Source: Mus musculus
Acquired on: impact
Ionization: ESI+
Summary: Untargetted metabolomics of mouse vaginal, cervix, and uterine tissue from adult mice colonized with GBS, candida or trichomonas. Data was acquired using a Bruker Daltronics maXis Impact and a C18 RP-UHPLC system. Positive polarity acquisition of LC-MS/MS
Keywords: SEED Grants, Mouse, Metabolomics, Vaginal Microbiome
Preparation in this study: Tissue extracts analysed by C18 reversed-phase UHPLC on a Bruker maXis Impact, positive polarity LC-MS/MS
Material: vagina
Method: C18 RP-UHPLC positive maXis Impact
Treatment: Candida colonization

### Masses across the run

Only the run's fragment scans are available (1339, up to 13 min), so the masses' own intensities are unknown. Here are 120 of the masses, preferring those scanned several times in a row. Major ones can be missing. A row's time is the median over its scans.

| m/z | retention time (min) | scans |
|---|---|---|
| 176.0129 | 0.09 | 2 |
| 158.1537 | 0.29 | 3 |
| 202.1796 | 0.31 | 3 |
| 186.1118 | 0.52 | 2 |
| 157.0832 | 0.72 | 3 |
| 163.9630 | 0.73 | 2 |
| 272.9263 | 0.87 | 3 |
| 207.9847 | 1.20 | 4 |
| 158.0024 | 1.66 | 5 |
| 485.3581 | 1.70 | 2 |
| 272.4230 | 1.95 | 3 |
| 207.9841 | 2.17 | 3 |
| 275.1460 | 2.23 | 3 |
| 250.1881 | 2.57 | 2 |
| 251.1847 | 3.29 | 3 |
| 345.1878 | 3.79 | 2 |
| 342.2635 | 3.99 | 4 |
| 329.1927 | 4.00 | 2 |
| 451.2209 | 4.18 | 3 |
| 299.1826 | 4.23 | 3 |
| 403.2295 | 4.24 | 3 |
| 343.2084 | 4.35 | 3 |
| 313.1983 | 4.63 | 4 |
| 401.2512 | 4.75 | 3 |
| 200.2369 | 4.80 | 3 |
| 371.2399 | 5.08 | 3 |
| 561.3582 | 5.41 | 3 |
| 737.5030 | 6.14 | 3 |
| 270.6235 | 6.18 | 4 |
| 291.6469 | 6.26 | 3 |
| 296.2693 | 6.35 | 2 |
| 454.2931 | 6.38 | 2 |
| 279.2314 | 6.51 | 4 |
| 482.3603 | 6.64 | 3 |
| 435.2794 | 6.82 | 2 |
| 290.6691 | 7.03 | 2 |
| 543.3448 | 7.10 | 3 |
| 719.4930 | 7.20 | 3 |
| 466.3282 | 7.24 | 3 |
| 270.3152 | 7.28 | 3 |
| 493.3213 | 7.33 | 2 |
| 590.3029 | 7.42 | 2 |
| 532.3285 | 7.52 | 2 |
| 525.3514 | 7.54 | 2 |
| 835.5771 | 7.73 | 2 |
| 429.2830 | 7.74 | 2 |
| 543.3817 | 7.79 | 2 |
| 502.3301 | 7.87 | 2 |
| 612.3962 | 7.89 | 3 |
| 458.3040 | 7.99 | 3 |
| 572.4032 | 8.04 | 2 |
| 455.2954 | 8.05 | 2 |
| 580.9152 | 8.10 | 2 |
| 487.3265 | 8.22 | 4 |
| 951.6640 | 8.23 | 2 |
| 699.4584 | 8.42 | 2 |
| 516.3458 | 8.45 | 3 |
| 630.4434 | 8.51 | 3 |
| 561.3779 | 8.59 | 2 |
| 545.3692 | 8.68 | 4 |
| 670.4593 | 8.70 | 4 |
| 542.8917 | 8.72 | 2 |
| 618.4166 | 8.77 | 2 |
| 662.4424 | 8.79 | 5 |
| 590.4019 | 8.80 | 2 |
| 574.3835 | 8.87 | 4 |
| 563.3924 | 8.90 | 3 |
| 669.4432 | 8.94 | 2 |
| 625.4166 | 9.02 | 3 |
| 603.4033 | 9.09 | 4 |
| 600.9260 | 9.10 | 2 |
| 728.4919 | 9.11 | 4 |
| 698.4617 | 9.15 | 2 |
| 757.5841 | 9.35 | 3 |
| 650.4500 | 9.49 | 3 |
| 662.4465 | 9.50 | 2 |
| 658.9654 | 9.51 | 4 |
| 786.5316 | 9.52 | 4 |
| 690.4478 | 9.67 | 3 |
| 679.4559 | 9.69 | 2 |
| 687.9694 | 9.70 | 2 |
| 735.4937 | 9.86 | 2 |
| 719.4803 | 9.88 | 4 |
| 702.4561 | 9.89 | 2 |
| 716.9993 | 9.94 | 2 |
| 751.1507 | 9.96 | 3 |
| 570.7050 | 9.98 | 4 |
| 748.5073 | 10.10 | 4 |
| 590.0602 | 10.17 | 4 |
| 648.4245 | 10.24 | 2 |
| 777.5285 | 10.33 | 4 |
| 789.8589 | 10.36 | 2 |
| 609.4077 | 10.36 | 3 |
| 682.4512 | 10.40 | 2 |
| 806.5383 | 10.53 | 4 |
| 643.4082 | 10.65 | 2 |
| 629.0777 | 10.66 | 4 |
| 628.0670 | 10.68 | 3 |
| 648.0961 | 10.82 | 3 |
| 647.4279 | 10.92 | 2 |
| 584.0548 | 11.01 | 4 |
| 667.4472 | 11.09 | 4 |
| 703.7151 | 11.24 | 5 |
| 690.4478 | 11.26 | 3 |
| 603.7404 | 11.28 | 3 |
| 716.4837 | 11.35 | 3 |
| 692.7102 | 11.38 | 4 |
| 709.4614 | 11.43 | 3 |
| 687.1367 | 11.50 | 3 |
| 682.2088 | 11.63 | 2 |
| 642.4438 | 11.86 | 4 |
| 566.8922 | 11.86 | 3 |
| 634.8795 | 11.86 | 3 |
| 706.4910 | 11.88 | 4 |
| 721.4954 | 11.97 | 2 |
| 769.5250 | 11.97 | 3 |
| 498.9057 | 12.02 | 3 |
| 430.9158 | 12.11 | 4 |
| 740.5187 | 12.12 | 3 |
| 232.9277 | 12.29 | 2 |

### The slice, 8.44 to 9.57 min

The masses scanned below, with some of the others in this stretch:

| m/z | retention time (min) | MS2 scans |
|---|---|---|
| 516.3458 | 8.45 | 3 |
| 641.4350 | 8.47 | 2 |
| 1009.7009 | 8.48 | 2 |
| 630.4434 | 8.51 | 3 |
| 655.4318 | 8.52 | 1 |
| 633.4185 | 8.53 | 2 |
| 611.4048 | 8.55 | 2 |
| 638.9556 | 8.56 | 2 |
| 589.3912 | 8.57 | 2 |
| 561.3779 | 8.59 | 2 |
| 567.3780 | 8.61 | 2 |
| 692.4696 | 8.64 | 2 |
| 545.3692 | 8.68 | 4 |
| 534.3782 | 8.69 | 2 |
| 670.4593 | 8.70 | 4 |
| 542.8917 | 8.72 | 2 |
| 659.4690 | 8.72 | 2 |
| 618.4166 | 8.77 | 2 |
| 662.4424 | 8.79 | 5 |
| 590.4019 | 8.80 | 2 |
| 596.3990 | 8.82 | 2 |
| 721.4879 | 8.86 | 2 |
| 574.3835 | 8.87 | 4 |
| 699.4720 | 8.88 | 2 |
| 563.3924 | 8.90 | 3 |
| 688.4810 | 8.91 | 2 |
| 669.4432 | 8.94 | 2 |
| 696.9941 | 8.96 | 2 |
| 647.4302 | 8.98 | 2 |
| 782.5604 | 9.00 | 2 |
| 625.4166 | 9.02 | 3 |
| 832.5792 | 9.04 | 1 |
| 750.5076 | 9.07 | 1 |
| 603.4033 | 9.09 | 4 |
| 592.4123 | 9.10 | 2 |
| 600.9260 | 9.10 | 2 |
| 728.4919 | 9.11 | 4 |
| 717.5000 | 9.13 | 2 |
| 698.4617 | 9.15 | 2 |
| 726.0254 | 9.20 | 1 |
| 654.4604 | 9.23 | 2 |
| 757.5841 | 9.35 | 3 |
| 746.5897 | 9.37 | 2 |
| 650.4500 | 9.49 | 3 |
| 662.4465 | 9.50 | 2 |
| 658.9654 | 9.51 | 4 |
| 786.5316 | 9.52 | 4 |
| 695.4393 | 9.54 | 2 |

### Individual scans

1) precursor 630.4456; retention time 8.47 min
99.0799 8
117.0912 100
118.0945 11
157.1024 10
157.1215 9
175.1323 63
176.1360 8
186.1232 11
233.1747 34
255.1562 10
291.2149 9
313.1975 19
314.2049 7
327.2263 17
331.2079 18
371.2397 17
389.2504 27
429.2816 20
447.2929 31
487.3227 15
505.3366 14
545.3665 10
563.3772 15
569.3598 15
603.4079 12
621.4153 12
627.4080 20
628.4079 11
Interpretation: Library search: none. No formula scored well. By mass alone: 117.0912 C6H13O2+.

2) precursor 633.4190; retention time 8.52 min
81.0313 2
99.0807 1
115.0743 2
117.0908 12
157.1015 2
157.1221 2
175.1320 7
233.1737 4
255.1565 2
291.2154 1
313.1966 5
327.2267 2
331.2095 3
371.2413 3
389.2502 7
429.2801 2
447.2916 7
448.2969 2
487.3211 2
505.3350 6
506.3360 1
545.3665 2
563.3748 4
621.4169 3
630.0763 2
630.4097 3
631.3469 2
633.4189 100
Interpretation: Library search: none. No formula scored well. By mass alone: 157.1015 C12H13+, 99.0807 C6H11O+.

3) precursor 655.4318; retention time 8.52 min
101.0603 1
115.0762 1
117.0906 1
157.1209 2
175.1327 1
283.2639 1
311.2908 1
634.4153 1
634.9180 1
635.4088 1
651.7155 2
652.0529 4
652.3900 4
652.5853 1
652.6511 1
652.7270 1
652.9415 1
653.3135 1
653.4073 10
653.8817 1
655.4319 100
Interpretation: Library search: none. No formula scored well. By mass alone: 115.0762 C6H11O2+, 101.0603 C5H9O2+.

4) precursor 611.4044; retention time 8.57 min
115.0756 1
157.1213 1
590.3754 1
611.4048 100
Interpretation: Composition C32H61NaO7P+; not identified further. This ion alone may not settle the call. (p = 0.95).
Peak formulas, by exact mass:
611.4048 C32H61NaO7P+ precursor
157.1213 C9H17O2+
115.0756 C6H11O2+

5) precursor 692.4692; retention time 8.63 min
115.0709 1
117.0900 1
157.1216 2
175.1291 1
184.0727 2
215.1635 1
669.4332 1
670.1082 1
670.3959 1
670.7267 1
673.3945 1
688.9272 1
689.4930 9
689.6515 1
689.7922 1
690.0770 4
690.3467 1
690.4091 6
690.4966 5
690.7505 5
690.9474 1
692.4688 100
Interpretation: Tentative composition C39H67NO7P+. A better scan would help confirm this.

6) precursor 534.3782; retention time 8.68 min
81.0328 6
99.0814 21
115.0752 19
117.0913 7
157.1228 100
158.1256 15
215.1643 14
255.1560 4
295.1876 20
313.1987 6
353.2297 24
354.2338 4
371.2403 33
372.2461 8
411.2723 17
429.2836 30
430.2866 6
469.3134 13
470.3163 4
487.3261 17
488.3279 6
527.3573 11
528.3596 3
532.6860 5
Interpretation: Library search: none. No formula scored well. By mass alone: 157.1228 C9H17O2+, 117.0913 C6H13O2+, 99.0814 C6H11O+.

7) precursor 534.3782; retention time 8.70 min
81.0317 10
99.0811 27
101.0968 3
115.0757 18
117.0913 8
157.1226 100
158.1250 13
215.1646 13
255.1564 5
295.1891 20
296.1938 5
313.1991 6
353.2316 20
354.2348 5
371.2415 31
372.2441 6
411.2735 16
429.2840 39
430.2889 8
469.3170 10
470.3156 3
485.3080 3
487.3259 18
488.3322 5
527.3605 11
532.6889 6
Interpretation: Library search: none. No formula scored well. By mass alone: 157.1226 C9H17O2+, 117.0913 C6H13O2+, 115.0757 C6H11O2+, 99.0811 C6H11O+.

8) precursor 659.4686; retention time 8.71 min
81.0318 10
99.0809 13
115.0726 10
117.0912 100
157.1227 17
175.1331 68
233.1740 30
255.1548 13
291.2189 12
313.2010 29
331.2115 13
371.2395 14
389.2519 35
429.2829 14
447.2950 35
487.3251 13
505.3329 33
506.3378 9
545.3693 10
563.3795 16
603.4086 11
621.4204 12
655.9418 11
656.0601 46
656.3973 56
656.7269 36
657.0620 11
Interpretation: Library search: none. No formula scored well. By mass alone: 157.1227 C9H17O2+, 117.0912 C6H13O2+, 99.0809 C6H11O+.

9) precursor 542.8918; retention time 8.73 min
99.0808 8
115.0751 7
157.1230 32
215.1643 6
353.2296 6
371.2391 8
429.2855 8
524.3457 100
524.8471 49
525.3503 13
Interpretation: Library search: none. No formula scored well. By mass alone: 157.1230 C9H17O2+, 99.0808 C6H11O+.

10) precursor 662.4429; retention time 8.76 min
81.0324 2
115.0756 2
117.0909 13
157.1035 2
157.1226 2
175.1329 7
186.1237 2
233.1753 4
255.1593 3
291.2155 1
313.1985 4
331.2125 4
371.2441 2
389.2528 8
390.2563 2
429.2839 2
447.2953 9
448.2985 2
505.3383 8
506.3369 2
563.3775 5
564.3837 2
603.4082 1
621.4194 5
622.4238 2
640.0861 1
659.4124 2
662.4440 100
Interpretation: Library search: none. Ranked ion formulas (unconfirmed): C41H60NO6+, score 0.26. By mass alone: 157.1226 C9H17O2+, 115.0756 C6H11O2+.

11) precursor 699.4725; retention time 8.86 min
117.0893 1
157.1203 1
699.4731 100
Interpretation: Tentative composition C37H68N2O8P+. A better scan would help confirm this.

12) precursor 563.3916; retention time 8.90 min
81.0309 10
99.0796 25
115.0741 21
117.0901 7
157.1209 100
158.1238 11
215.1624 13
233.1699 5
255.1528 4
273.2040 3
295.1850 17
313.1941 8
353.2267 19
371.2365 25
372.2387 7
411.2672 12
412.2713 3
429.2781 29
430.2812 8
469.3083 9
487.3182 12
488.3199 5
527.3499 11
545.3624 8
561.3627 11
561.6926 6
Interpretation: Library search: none. Ranked ion formulas (unconfirmed): C28H55N2O9+, score 0.10.

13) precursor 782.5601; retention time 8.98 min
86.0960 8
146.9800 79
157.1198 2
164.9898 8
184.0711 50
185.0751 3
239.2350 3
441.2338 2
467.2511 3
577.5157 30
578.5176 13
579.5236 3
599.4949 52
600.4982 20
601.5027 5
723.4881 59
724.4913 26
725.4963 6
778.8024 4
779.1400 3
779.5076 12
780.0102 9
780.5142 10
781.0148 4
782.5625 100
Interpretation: Composition C42H82NNaO8P+; not identified further. (p = 0.97).
Peak formulas, by exact mass:
782.5625 C42H82NNaO8P+ precursor
723.4881 C39H73NaO8P+
467.2511 C23H41NaO6P+
86.0960 C5H12N+

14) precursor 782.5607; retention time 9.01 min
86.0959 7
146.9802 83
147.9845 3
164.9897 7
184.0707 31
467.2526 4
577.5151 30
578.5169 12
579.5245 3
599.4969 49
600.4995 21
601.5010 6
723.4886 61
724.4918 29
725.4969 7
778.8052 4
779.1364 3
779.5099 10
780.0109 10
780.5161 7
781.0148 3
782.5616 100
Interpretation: Composition C42H82NNaO8P+; not identified further. (p = 0.97). Likely class: Glycerophospholipids.
Peak formulas, by exact mass:
782.5616 C42H82NNaO8P+ precursor
723.4886 C39H73NaO8P+
467.2526 C23H41NaO6P+
86.0959 C5H12N+

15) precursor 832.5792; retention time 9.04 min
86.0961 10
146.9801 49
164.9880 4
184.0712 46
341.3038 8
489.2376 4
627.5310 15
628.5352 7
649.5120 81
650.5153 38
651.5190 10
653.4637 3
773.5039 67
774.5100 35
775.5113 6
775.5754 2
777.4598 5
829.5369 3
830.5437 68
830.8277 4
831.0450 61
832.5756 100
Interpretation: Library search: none. No formula scored well. Precursor loses C3H9N to 773.5039. By mass alone: 86.0961 C5H12N+.

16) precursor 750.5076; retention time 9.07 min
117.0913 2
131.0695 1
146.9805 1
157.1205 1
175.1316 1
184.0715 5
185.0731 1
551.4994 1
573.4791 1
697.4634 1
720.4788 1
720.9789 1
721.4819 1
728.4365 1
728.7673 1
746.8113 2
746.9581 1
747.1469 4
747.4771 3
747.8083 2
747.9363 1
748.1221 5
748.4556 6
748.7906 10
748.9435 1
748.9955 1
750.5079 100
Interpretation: Tentative composition C42H73NO8P+.

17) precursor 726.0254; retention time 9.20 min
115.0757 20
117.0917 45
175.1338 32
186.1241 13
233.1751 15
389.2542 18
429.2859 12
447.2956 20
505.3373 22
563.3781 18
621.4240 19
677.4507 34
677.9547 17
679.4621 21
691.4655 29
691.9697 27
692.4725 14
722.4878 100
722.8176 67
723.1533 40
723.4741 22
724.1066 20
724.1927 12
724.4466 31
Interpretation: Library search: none. No formula scored well. By mass alone: 117.0917 C6H13O2+, 115.0757 C6H11O2+.

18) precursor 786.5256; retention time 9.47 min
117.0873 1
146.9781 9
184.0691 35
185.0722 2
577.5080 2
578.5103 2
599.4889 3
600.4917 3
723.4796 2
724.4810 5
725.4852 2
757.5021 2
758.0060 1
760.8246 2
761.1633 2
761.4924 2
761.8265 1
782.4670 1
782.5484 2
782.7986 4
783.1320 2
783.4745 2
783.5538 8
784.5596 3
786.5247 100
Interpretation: Tentative composition C42H77NO10P+. A better scan would help confirm this.

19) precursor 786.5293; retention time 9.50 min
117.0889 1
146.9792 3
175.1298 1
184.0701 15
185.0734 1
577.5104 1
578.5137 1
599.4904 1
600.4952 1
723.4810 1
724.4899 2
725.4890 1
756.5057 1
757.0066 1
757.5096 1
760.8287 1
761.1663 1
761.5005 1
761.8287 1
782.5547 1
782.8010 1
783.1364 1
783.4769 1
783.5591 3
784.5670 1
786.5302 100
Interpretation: Tentative composition C42H77NO10P+. A better scan would help confirm this.

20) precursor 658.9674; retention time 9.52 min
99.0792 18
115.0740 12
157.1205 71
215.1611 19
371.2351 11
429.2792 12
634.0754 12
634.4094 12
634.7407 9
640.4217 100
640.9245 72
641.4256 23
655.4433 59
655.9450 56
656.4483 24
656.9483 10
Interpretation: Reads as inorganic or metal-containing ion. A better scan would help confirm this. (p = 0.64)

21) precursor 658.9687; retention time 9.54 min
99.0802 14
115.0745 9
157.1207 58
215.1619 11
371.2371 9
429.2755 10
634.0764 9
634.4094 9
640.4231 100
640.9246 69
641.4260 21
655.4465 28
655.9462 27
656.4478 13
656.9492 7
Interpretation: Reads as inorganic or metal-containing ion. A better scan would help confirm this. (p = 0.60)

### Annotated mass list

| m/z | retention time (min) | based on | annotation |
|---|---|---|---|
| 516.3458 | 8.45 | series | probably a PEG-type polymer or detergent, in a series with steps of C2H4O |
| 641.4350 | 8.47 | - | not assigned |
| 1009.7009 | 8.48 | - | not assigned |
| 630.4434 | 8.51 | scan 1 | not assigned |
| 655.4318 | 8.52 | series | probably a PEG-type polymer or detergent, in a series with steps of C2H4O |
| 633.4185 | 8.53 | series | probably a PEG-type polymer or detergent, in a series with steps of C2H4O |
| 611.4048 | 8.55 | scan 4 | probably C32H61NaO7P+, in a PEG-type series, so probably a contaminant |
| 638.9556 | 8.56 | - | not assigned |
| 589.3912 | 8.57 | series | probably a PEG-type polymer or detergent, in a series with steps of C2H4O |
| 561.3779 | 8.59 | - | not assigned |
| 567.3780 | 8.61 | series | probably a PEG-type polymer or detergent, in a series with steps of C2H4O |
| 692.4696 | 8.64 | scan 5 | tentatively C39H67NO7P+ |
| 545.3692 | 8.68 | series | probably a PEG-type polymer or detergent, in a series with steps of C2H4O |
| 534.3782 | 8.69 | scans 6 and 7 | not assigned |
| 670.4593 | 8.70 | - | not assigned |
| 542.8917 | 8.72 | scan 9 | not assigned |
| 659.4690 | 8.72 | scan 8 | not assigned |
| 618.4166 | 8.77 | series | probably a PEG-type polymer or detergent, in a series with steps of C2H4O |
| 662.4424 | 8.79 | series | probably a PEG-type polymer or detergent, in a series with steps of C2H4O |
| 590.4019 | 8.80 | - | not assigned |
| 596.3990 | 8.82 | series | probably a PEG-type polymer or detergent, in a series with steps of C2H4O |
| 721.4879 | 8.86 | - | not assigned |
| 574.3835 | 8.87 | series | probably a PEG-type polymer or detergent, in a series with steps of C2H4O |
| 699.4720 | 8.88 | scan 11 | tentatively C37H68N2O8P+ |
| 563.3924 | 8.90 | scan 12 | not assigned |
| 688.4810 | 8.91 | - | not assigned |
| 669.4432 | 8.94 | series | probably a PEG-type polymer or detergent, in a series with steps of C2H4O |
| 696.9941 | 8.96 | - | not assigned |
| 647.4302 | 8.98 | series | probably a PEG-type polymer or detergent, in a series with steps of C2H4O |
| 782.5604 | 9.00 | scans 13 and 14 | C42H82NNaO8P+ |
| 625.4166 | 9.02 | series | probably a PEG-type polymer or detergent, in a series with steps of C2H4O |
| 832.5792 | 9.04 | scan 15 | not assigned |
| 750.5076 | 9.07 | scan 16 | tentatively C42H73NO8P+ |
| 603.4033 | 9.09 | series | probably a PEG-type polymer or detergent, in a series with steps of C2H4O |
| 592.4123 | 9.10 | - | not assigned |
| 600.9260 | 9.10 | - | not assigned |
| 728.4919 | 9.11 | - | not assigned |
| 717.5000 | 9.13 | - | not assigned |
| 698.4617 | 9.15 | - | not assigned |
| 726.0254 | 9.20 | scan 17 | not assigned |
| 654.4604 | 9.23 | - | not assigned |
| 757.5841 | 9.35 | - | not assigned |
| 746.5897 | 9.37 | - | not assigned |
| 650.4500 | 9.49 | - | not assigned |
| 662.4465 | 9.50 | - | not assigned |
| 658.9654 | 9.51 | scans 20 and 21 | probably an inorganic or metal-containing ion |
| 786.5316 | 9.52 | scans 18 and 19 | tentatively C42H77NO10P+ |
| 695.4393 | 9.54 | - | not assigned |